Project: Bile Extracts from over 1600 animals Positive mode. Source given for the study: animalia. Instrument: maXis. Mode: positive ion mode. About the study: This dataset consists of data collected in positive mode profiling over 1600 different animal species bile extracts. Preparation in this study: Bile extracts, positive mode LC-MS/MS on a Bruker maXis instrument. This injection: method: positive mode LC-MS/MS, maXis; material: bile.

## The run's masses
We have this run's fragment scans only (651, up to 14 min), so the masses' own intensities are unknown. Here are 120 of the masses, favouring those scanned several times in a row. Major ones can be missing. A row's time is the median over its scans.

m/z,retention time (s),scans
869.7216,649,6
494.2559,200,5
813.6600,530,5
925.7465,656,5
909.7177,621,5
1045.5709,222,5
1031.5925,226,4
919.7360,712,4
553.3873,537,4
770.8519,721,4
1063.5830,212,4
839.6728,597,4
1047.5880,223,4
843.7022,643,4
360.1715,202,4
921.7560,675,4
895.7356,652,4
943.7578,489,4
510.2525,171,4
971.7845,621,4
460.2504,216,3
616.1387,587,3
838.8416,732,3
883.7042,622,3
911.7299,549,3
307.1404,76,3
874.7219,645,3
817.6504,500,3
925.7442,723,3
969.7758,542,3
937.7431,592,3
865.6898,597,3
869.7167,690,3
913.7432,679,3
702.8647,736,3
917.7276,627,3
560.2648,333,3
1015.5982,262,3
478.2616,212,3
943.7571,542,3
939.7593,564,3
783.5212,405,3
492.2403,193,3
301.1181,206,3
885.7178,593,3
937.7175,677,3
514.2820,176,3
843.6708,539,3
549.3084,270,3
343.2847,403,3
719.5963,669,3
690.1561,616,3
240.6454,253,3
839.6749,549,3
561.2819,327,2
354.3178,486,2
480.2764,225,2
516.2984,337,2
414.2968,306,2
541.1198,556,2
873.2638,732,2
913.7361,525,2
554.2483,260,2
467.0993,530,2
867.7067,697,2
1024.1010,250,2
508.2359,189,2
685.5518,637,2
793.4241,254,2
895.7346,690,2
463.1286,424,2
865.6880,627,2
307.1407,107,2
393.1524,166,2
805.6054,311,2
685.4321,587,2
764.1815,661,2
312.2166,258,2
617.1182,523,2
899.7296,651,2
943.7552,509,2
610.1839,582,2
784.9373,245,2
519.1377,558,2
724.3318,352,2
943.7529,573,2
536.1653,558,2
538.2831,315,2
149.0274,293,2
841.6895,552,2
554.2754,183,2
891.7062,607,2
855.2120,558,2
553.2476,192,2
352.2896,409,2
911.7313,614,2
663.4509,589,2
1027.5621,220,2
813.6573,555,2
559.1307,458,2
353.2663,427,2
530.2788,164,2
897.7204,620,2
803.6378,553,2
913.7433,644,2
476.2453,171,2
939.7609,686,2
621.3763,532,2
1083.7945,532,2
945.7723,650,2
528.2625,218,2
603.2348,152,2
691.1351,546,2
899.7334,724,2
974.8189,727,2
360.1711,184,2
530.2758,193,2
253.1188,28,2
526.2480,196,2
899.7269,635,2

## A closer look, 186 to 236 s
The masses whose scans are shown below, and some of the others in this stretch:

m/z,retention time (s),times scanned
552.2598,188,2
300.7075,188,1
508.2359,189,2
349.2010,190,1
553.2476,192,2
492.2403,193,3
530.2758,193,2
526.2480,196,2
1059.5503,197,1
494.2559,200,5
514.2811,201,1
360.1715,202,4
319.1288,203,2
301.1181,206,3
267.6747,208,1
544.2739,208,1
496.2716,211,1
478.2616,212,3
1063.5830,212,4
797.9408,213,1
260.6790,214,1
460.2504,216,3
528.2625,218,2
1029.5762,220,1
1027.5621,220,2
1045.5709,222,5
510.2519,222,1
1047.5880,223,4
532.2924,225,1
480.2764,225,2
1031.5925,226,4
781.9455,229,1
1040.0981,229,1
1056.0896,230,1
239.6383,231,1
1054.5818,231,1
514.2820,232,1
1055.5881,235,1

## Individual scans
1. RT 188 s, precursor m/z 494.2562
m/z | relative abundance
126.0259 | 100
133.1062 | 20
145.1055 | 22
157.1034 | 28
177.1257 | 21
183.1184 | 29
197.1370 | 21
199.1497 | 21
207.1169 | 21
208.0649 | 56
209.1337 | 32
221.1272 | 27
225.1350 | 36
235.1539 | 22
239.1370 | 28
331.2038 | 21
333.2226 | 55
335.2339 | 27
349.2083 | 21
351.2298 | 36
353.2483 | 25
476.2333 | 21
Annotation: Best ion formula, uncertain: C26H40NO6S+. Class: Steroids and steroid derivatives.
Peaks:
- m/z 351.2298 C24H31O2+
- m/z 335.2339 C24H31O+
- m/z 331.2038 C24H27O+
- m/z 235.1539 C11H23O5+
- m/z 208.0649 C7H14NO4S+
- m/z 207.1169 C16H15+
- m/z 199.1497 C12H23S+
- m/z 197.1370 C12H21S+
- m/z 183.1184 C11H19S+
- m/z 177.1257 C12H17O+
- m/z 157.1034 C9H17S+
- m/z 145.1055 C8H17S+

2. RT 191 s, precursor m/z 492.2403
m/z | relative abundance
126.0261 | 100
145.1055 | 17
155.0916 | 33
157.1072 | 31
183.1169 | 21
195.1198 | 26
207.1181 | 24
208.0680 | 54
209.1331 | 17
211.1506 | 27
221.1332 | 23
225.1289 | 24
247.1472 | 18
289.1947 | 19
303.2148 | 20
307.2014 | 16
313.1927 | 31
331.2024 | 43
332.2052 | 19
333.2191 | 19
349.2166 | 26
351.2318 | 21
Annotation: Best ion formula, uncertain: C26H38NO6S+. Another ion of the same compound would help confirm this.
Peaks:
- m/z 333.2191 C24H29O+
- m/z 331.2024 C24H27O+
- m/z 313.1927 C24H25+
- m/z 289.1947 C22H25+
- m/z 247.1472 C19H19+
- m/z 221.1332 C17H17+
- m/z 211.1506 C13H23S+
- m/z 209.1331 C16H17+
- m/z 195.1198 C12H19S+
- m/z 183.1169 C14H15+
- m/z 145.1055 C8H17S+

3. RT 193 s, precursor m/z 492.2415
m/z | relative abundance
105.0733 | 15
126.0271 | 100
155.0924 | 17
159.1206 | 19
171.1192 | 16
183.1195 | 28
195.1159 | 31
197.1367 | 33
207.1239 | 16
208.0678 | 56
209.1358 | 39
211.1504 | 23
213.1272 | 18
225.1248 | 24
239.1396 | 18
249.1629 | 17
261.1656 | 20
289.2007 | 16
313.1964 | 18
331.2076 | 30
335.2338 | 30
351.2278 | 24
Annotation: Best ion formula, uncertain: C26H38NO6S+.
Peaks:
- m/z 335.2338 C24H31O+ (loss of C2H7NO5S)
- m/z 289.2007 C15H29O5+
- m/z 249.1629 C19H21+
- m/z 213.1272 C15H17O+
- m/z 211.1504 C13H23S+
- m/z 209.1358 C13H21S+
- m/z 207.1239 C9H19O5+
- m/z 197.1367 C12H21S+
- m/z 195.1159 C15H15+
- m/z 183.1195 C11H19S+
- m/z 171.1192 C10H19S+
- m/z 159.1206 C9H19S+
- m/z 105.0733 C5H13S+

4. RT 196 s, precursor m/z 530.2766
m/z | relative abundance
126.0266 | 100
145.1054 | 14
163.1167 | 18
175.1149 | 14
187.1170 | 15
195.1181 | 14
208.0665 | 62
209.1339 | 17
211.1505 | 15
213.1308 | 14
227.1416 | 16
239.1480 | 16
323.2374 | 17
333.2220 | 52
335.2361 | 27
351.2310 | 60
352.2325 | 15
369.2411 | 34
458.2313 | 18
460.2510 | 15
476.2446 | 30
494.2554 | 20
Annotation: Ion C26H44NO8S+, likely [M+H]+ of C26H43NO8S; structure open. Class: Steroids and steroid derivatives.
Peaks:
- m/z 494.2554 C26H40NO6S+ (loss of 2 H2O)
- m/z 476.2446 C26H38NO5S+ (loss of 3 H2O)
- m/z 369.2411 C24H33O3+
- m/z 351.2310 C24H31O2+
- m/z 335.2361 C24H31O+
- m/z 227.1416 C16H19O+
- m/z 213.1308 C12H21OS+
- m/z 211.1505 C13H23S+
- m/z 175.1149 C9H19OS+
- m/z 145.1054 C8H17S+
Ranked candidates for C26H43NO8S [M+H]+:
- CC(C=CC(=O)NCCS(=O)(=O)O)C1CCC2C3C(O)C(O)C4CC(O)CCC4(C)C3CC(O)C12C: 0.10
- something else: 0.90

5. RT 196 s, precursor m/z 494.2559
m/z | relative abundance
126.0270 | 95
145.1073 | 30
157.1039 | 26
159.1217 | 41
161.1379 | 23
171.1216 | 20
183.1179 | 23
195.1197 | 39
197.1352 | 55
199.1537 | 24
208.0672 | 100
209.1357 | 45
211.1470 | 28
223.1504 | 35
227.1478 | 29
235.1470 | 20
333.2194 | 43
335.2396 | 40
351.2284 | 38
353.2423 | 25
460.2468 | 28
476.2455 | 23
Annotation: The ion is C26H40NO6S+. Class: Steroids and steroid derivatives.
Peaks:
- m/z 476.2455 C26H38NO5S+ (loss of H2O)
- m/z 351.2284 C24H31O2+
- m/z 333.2194 C24H29O+
- m/z 235.1470 C18H19+
- m/z 227.1478 C13H23OS+
- m/z 223.1504 C14H23S+
- m/z 211.1470 C16H19+
- m/z 209.1357 C13H21S+
- m/z 197.1352 C12H21S+
- m/z 195.1197 C12H19S+
- m/z 183.1179 C14H15+
- m/z 157.1039 C9H17S+

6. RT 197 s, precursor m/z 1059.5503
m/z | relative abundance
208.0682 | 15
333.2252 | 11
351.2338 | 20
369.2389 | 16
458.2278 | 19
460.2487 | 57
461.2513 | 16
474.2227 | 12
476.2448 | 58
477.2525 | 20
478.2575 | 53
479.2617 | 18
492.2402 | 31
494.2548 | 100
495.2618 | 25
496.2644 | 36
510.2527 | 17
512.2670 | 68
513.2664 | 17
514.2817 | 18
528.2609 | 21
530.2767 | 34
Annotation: Elutes with scan 4, and the two masses fit one molecule, C26H43NO8S, as [M+H]+ there and [2M+H]+ here. That would make the ion C52H87N2O16S2+.

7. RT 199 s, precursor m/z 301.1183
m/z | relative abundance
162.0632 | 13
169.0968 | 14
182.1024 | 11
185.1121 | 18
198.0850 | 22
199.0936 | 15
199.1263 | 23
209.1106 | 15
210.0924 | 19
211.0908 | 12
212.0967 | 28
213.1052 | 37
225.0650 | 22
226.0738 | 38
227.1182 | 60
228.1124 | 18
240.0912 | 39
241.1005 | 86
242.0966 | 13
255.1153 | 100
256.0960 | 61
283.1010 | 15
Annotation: The ion is C16H17N2O4+. This scan alone may not settle the call.

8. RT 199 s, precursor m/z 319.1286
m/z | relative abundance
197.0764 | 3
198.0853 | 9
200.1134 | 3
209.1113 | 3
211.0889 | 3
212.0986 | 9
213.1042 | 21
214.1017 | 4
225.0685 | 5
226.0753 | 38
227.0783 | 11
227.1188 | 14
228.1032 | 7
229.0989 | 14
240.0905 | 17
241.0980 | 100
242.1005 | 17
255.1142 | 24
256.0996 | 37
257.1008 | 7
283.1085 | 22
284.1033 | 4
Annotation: Ion C16H19N2O5+, likely [M+H]+ of C16H18N2O5; structure open.
Peaks:
- m/z 283.1085 C16H15N2O3+ (loss of 2 H2O)
- m/z 255.1142 C15H15N2O2+ (loss of CH2O2 + H2O)
- m/z 241.0980 C14H13N2O2+ (loss of C2H6O3)
- m/z 228.1032 C14H14NO2+ (loss of C2H5NO3)
- m/z 227.1188 C14H15N2O+ (loss of C2H4O4)
Ranked candidates for C16H18N2O5 [M+H]+:
- C=CC1=C(C)C(O)(C=C2NC(=O)C(CCC(=O)O)=C2C)NC1=O: 0.10
- C=CC1=C(C)C(=O)NC1(O)C=C1NC(=O)C(CCC(=O)O)=C1C: 0.08
- C=CC1=C(C)C(=O)NC1=CC1(O)NC(=O)C(CCC(=O)O)=C1C: 0.05
- something else: 0.77

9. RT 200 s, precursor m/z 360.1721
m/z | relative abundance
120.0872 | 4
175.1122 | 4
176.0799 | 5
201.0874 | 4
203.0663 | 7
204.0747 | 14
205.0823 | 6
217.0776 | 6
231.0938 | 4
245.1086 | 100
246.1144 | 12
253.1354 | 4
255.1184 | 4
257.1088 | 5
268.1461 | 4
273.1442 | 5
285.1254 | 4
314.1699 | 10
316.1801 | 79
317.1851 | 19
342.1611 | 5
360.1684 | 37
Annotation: Tentatively Enrofloxacin, CCN1CCN(c2cc3c(cc2F)c(=O)c(C(=O)O)cn3C2CC2)CC1 (C19H22FN3O3, [M+H]+). Class: Quinolines and derivatives.
Peaks:
- m/z 360.1684 precursor
- m/z 342.1611 C19H21FN3O2+ (loss of H2O)
- m/z 316.1801 C18H23FN3O+ (loss of CO2)
- m/z 231.0938 C13H12FN2O+ (loss of C6H11NO2)
- m/z 217.0776 C12H10FN2O+ (loss of C7H13NO2)
- m/z 204.0747 C10H10N3O2+ (loss of C9H13FO)
Ranked candidates for C19H22FN3O3 [M+H]+:
- Enrofloxacin, CCN1CCN(c2cc3c(cc2F)c(=O)c(C(=O)O)cn3C2CC2)CC1: 0.57
- Grepafloxacin, Cc1c(F)c(N2CCNC(C)C2)cc2c1c(=O)c(C(=O)O)cn2C1CC1: 0.22
- CCN1CCN(c2cc3c(c(C(=O)O)c2F)c(=O)ccn3C2CC2)CC1: 0.04
- something else: 0.17

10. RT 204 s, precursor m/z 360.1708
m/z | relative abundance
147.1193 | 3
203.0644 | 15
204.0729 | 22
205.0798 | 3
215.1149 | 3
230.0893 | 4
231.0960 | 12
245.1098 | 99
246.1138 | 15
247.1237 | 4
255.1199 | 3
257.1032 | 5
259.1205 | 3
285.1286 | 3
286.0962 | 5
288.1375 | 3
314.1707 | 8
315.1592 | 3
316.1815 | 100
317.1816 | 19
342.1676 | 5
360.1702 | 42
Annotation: [M+H]+ of C19H22FN3O3. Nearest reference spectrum Enrofloxacin, c1(C(=O)O)cn(C2CC2)c2cc(N3CCN(CC)CC3)c(F)cc2c1=O; the fit is partial, so an isomer is as likely. The isomer Grepafloxacin (Cc1c(F)c(N2CCNC(C)C2)cc2c1c(=O)c(C(=O)O)cn2C1CC1) fits about as well. (Organoheterocyclic compounds > Quinolines and derivatives).
Peaks:
- m/z 316.1815 C18H23FN3O+ (loss of CO2)
- m/z 286.0962 C15H13FN3O2+ (loss of C4H10O)
- m/z 285.1286 C18H18FO2+ (loss of CH5N3O)
- m/z 245.1098 C14H14FN2O+ (loss of C5H9NO2)

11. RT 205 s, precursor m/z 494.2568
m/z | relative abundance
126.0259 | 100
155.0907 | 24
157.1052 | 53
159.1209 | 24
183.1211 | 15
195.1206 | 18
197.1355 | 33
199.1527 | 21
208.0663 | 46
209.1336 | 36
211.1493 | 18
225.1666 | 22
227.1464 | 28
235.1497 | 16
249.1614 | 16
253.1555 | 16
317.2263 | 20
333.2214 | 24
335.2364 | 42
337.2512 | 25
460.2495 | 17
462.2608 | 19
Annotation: Best ion formula, uncertain: C26H40NO6S+. Class: Steroids and steroid derivatives. This scan alone may not settle the call.
Peaks:
- m/z 337.2512 C24H33O+ (loss of C2H7NO5S)
- m/z 335.2364 C24H31O+
- m/z 249.1614 C19H21+
- m/z 227.1464 C13H23OS+
- m/z 225.1666 C14H25S+
- m/z 199.1527 C12H23S+
- m/z 197.1355 C12H21S+
- m/z 195.1206 C12H19S+
- m/z 183.1211 C11H19S+
- m/z 159.1209 C9H19S+
- m/z 157.1052 C9H17S+

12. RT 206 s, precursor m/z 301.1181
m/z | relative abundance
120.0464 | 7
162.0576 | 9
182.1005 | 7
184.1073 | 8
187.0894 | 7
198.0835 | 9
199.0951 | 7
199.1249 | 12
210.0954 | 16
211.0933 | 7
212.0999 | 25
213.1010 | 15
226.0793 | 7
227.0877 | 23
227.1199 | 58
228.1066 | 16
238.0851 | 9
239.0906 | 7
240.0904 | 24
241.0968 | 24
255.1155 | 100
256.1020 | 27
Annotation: Appears at about the same time as scan 8, and together they fit one molecule, C16H18N2O5, as [M+H]+ there and [M+H-H2O]+ here. So this ion is probably C16H17N2O4+.

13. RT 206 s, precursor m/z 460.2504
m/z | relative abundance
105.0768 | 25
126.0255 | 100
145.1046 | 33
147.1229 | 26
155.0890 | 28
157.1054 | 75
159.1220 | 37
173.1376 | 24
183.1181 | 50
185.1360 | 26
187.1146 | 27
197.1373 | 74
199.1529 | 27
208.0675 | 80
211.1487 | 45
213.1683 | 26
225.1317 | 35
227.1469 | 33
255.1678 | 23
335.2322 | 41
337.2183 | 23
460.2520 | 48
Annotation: Best ion formula, uncertain: C26H38NO4S+. May be an in-source fragment.
Peaks:
- m/z 460.2520 precursor
- m/z 227.1469 C13H23OS+
- m/z 225.1317 C13H21OS+
- m/z 213.1683 C13H25S+
- m/z 211.1487 C16H19+
- m/z 199.1529 C12H23S+
- m/z 197.1373 C12H21S+
- m/z 187.1146 C10H19OS+
- m/z 185.1360 C11H21S+
- m/z 183.1181 C14H15+
- m/z 157.1054 C9H17S+
- m/z 155.0890 C9H15S+
- m/z 145.1046 C8H17S+

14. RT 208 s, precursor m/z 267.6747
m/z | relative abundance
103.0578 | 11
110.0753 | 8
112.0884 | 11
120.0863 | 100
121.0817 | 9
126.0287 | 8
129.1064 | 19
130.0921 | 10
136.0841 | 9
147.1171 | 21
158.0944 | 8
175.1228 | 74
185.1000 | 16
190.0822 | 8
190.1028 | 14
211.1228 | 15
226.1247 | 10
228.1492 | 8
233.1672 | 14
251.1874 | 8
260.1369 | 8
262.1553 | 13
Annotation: Unknown.

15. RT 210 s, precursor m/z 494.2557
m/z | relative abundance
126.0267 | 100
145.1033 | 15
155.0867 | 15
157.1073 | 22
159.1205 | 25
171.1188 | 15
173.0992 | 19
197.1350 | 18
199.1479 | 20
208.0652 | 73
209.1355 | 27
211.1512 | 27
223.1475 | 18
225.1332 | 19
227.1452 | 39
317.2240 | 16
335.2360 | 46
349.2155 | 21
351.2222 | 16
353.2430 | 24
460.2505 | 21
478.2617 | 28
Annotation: Best ion formula, uncertain: C26H40NO6S+. Class: Steroids and steroid derivatives.
Peaks:
- m/z 349.2155 C24H29O2+
- m/z 335.2360 C24H31O+
- m/z 317.2240 C24H29+
- m/z 227.1452 C13H23OS+
- m/z 225.1332 C9H21O6+
- m/z 223.1475 C17H19+
- m/z 211.1512 C13H23S+
- m/z 209.1355 C13H21S+
- m/z 208.0652 C7H14NO4S+
- m/z 199.1479 C15H19+
- m/z 197.1350 C12H21S+
- m/z 173.0992 C9H17OS+
- m/z 171.1188 C10H19S+
- m/z 159.1205 C9H19S+
- m/z 155.0867 C12H11+
- m/z 145.1033 C8H17S+

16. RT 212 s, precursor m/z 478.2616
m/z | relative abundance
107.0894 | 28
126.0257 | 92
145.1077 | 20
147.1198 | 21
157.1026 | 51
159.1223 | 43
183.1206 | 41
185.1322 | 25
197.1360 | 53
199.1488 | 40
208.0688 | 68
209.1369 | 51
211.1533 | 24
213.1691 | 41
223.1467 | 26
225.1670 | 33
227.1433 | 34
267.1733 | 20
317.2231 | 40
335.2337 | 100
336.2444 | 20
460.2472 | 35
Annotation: Ion C26H40NO5S+, likely [M+H-2H2O]+ of C26H43NO7S; structure open. Class: Steroids and steroid derivatives.
Peaks:
- m/z 460.2472 C26H38NO4S+ (loss of H2O)
- m/z 335.2337 C24H31O+
- m/z 317.2231 C24H29+
- m/z 267.1733 C19H23O+
- m/z 227.1433 C16H19O+
- m/z 225.1670 C14H25S+
- m/z 223.1467 C17H19+
- m/z 199.1488 C15H19+
- m/z 197.1360 C12H21S+
- m/z 185.1322 C14H17+
- m/z 183.1206 C11H19S+
- m/z 147.1198 C8H19S+

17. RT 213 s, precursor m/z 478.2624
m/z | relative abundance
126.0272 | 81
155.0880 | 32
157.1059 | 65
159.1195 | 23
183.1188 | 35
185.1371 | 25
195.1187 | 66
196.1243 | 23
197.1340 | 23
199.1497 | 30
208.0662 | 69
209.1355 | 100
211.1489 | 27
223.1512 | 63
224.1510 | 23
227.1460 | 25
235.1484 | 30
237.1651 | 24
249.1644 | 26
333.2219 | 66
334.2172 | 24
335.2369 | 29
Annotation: Ion C26H40NO5S+, likely [M+H-2H2O]+ of C26H43NO7S; structure open. Class: Steroids and steroid derivatives. This scan alone may not settle the call.
Peaks:
- m/z 249.1644 C19H21+
- m/z 235.1484 C18H19+
- m/z 227.1460 C13H23OS+
- m/z 224.1510 C9H22NO5+
- m/z 223.1512 C14H23S+
- m/z 211.1489 C16H19+
- m/z 209.1355 C13H21S+
- m/z 199.1497 C12H23S+
- m/z 197.1340 C12H21S+
- m/z 195.1187 C12H19S+
- m/z 185.1371 C11H21S+
- m/z 183.1188 C11H19S+
- m/z 159.1195 C9H19S+
- m/z 155.0880 C9H15S+

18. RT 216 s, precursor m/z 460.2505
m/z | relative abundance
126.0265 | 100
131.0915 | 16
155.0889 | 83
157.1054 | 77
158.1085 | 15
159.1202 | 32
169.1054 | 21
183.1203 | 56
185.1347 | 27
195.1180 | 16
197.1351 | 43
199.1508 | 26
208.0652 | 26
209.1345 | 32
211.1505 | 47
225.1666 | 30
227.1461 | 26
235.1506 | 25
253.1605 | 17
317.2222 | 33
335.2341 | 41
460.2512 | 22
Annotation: Best ion formula, uncertain: C26H38NO4S+. May be an in-source fragment.
Peaks:
- m/z 460.2512 precursor
- m/z 335.2341 C24H31O+ (loss of C2H7NO3S)
- m/z 235.1506 C15H23S+
- m/z 227.1461 C13H23OS+
- m/z 225.1666 C14H25S+
- m/z 211.1505 C13H23S+
- m/z 209.1345 C13H21S+
- m/z 208.0652 C7H14NO4S+
- m/z 199.1508 C12H23S+
- m/z 197.1351 C12H21S+
- m/z 195.1180 C15H15+
- m/z 185.1347 C11H21S+
- m/z 183.1203 C11H19S+
- m/z 169.1054 C10H17S+
- m/z 159.1202 C9H19S+
- m/z 157.1054 C9H17S+
- m/z 155.0889 C9H15S+

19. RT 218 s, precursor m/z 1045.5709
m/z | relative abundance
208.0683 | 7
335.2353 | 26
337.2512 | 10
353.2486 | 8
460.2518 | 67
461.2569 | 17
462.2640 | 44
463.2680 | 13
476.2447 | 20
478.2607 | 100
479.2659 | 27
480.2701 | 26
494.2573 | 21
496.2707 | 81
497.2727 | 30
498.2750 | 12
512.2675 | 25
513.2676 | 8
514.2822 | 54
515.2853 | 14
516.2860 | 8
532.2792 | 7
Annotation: Best ion formula, uncertain: C52H89N2O15S2+. Another ion of the same compound would help confirm this.

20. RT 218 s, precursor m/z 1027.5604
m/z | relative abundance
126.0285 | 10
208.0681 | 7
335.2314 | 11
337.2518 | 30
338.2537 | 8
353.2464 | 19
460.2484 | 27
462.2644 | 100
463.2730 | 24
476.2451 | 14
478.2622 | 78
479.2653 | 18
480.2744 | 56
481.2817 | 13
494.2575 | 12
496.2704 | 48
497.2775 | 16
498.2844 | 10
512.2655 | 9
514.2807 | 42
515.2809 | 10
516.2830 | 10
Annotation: The ion is C52H87N2O14S2+. Class: Steroids and steroid derivatives. Another ion of the same compound would help confirm this.
Peaks:
- m/z 335.2314 C19H31N2O3+

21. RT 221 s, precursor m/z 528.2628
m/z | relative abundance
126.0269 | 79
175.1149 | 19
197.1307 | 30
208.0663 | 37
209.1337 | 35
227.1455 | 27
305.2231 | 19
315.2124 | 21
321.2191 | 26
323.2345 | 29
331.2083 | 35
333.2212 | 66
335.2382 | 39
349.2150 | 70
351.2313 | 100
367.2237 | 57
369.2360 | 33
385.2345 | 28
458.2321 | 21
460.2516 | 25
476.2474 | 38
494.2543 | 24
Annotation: Best ion formula, uncertain: C26H42NO8S+. This scan alone may not settle the call.
Peaks:
- m/z 385.2345 C24H33O4+
- m/z 367.2237 C24H31O3+
- m/z 351.2313 C24H31O2+
- m/z 349.2150 C24H29O2+
- m/z 323.2345 C23H31O+
- m/z 321.2191 C23H29O+
- m/z 227.1455 C13H23OS+
- m/z 197.1307 C15H17+
- m/z 175.1149 C9H19OS+

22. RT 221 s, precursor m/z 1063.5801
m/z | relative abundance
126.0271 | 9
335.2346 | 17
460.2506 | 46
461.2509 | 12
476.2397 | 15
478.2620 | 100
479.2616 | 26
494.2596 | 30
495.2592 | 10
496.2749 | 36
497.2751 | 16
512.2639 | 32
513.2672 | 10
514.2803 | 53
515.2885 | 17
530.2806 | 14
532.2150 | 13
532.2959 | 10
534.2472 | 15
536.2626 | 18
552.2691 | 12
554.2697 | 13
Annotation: The ion is C52H91N2O16S2+. Class: Steroids and steroid derivatives. Another ion of the same compound would help confirm this.

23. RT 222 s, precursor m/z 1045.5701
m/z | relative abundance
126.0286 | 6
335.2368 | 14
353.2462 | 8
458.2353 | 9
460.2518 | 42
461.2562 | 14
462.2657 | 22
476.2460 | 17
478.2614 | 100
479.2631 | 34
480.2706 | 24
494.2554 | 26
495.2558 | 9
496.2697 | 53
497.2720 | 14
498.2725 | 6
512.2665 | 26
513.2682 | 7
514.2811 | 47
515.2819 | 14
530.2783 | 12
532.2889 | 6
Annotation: Best ion formula, uncertain: C52H89N2O15S2+. Another ion of the same compound would help confirm this.

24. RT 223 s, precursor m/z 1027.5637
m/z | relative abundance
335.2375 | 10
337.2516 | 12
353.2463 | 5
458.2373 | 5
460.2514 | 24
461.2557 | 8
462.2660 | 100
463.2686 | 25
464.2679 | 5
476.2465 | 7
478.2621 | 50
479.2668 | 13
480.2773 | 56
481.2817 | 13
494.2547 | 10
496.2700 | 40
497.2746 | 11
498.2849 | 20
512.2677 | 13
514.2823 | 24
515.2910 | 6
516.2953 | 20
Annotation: Best ion formula, uncertain: C52H87N2O14S2+. Another ion of the same compound would help confirm this.

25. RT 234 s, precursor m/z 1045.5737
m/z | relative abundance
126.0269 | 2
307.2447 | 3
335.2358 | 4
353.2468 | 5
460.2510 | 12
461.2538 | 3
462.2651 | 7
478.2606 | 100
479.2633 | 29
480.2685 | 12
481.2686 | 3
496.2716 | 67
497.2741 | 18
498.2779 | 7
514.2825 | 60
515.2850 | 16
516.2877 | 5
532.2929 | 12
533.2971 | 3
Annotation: Best ion formula, uncertain: C52H89N2O15S2+. Another ion of the same compound would help confirm this.

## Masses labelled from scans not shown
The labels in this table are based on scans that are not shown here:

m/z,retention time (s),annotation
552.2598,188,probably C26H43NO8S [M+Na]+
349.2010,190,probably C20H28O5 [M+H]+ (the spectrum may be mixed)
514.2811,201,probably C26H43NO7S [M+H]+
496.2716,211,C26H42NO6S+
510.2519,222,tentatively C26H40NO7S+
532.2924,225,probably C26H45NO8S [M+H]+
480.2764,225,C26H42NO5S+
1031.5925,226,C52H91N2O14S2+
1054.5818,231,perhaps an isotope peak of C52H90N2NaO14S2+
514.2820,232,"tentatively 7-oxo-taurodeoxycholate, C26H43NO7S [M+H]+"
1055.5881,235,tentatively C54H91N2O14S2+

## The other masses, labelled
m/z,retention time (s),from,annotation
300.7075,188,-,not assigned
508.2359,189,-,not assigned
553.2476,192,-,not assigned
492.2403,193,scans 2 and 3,tentatively C26H38NO6S+
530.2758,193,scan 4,probably C26H43NO8S [M+H]+
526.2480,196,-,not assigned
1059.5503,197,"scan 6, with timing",probably [2M+H]+ of the molecule that gives 530.2758 (C26H43NO8S)
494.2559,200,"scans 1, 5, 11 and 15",tentatively C26H40NO6S+
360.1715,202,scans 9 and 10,"tentatively Enrofloxacin, C19H22FN3O3 [M+H]+"
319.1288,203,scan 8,probably C16H18N2O5 [M+H]+
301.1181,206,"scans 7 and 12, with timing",probably [M+H-H2O]+ of the molecule that gives 319.1288 (C16H18N2O5)
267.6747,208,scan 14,not assigned
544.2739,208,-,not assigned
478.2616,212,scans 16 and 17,probably C26H43NO7S [M+H-2H2O]+
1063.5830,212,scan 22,probably C52H91N2O16S2+
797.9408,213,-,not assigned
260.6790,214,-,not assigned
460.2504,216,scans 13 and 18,tentatively C26H38NO4S+
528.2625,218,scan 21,tentatively C26H42NO8S+
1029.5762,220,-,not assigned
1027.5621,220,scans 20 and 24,probably C52H87N2O14S2+
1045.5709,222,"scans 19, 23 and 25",tentatively C52H89N2O15S2+
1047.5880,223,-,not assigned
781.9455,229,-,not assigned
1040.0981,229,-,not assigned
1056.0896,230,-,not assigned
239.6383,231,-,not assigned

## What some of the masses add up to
- At 193 s, 2 masses probably come from one molecule, C26H43NO8S: 530.2758 [M+H]+ and 1059.5503 [2M+H]+.
- At 203 s, 2 masses probably come from one molecule, C16H18N2O5: 319.1288 [M+H]+ and 301.1181 [M+H-H2O]+.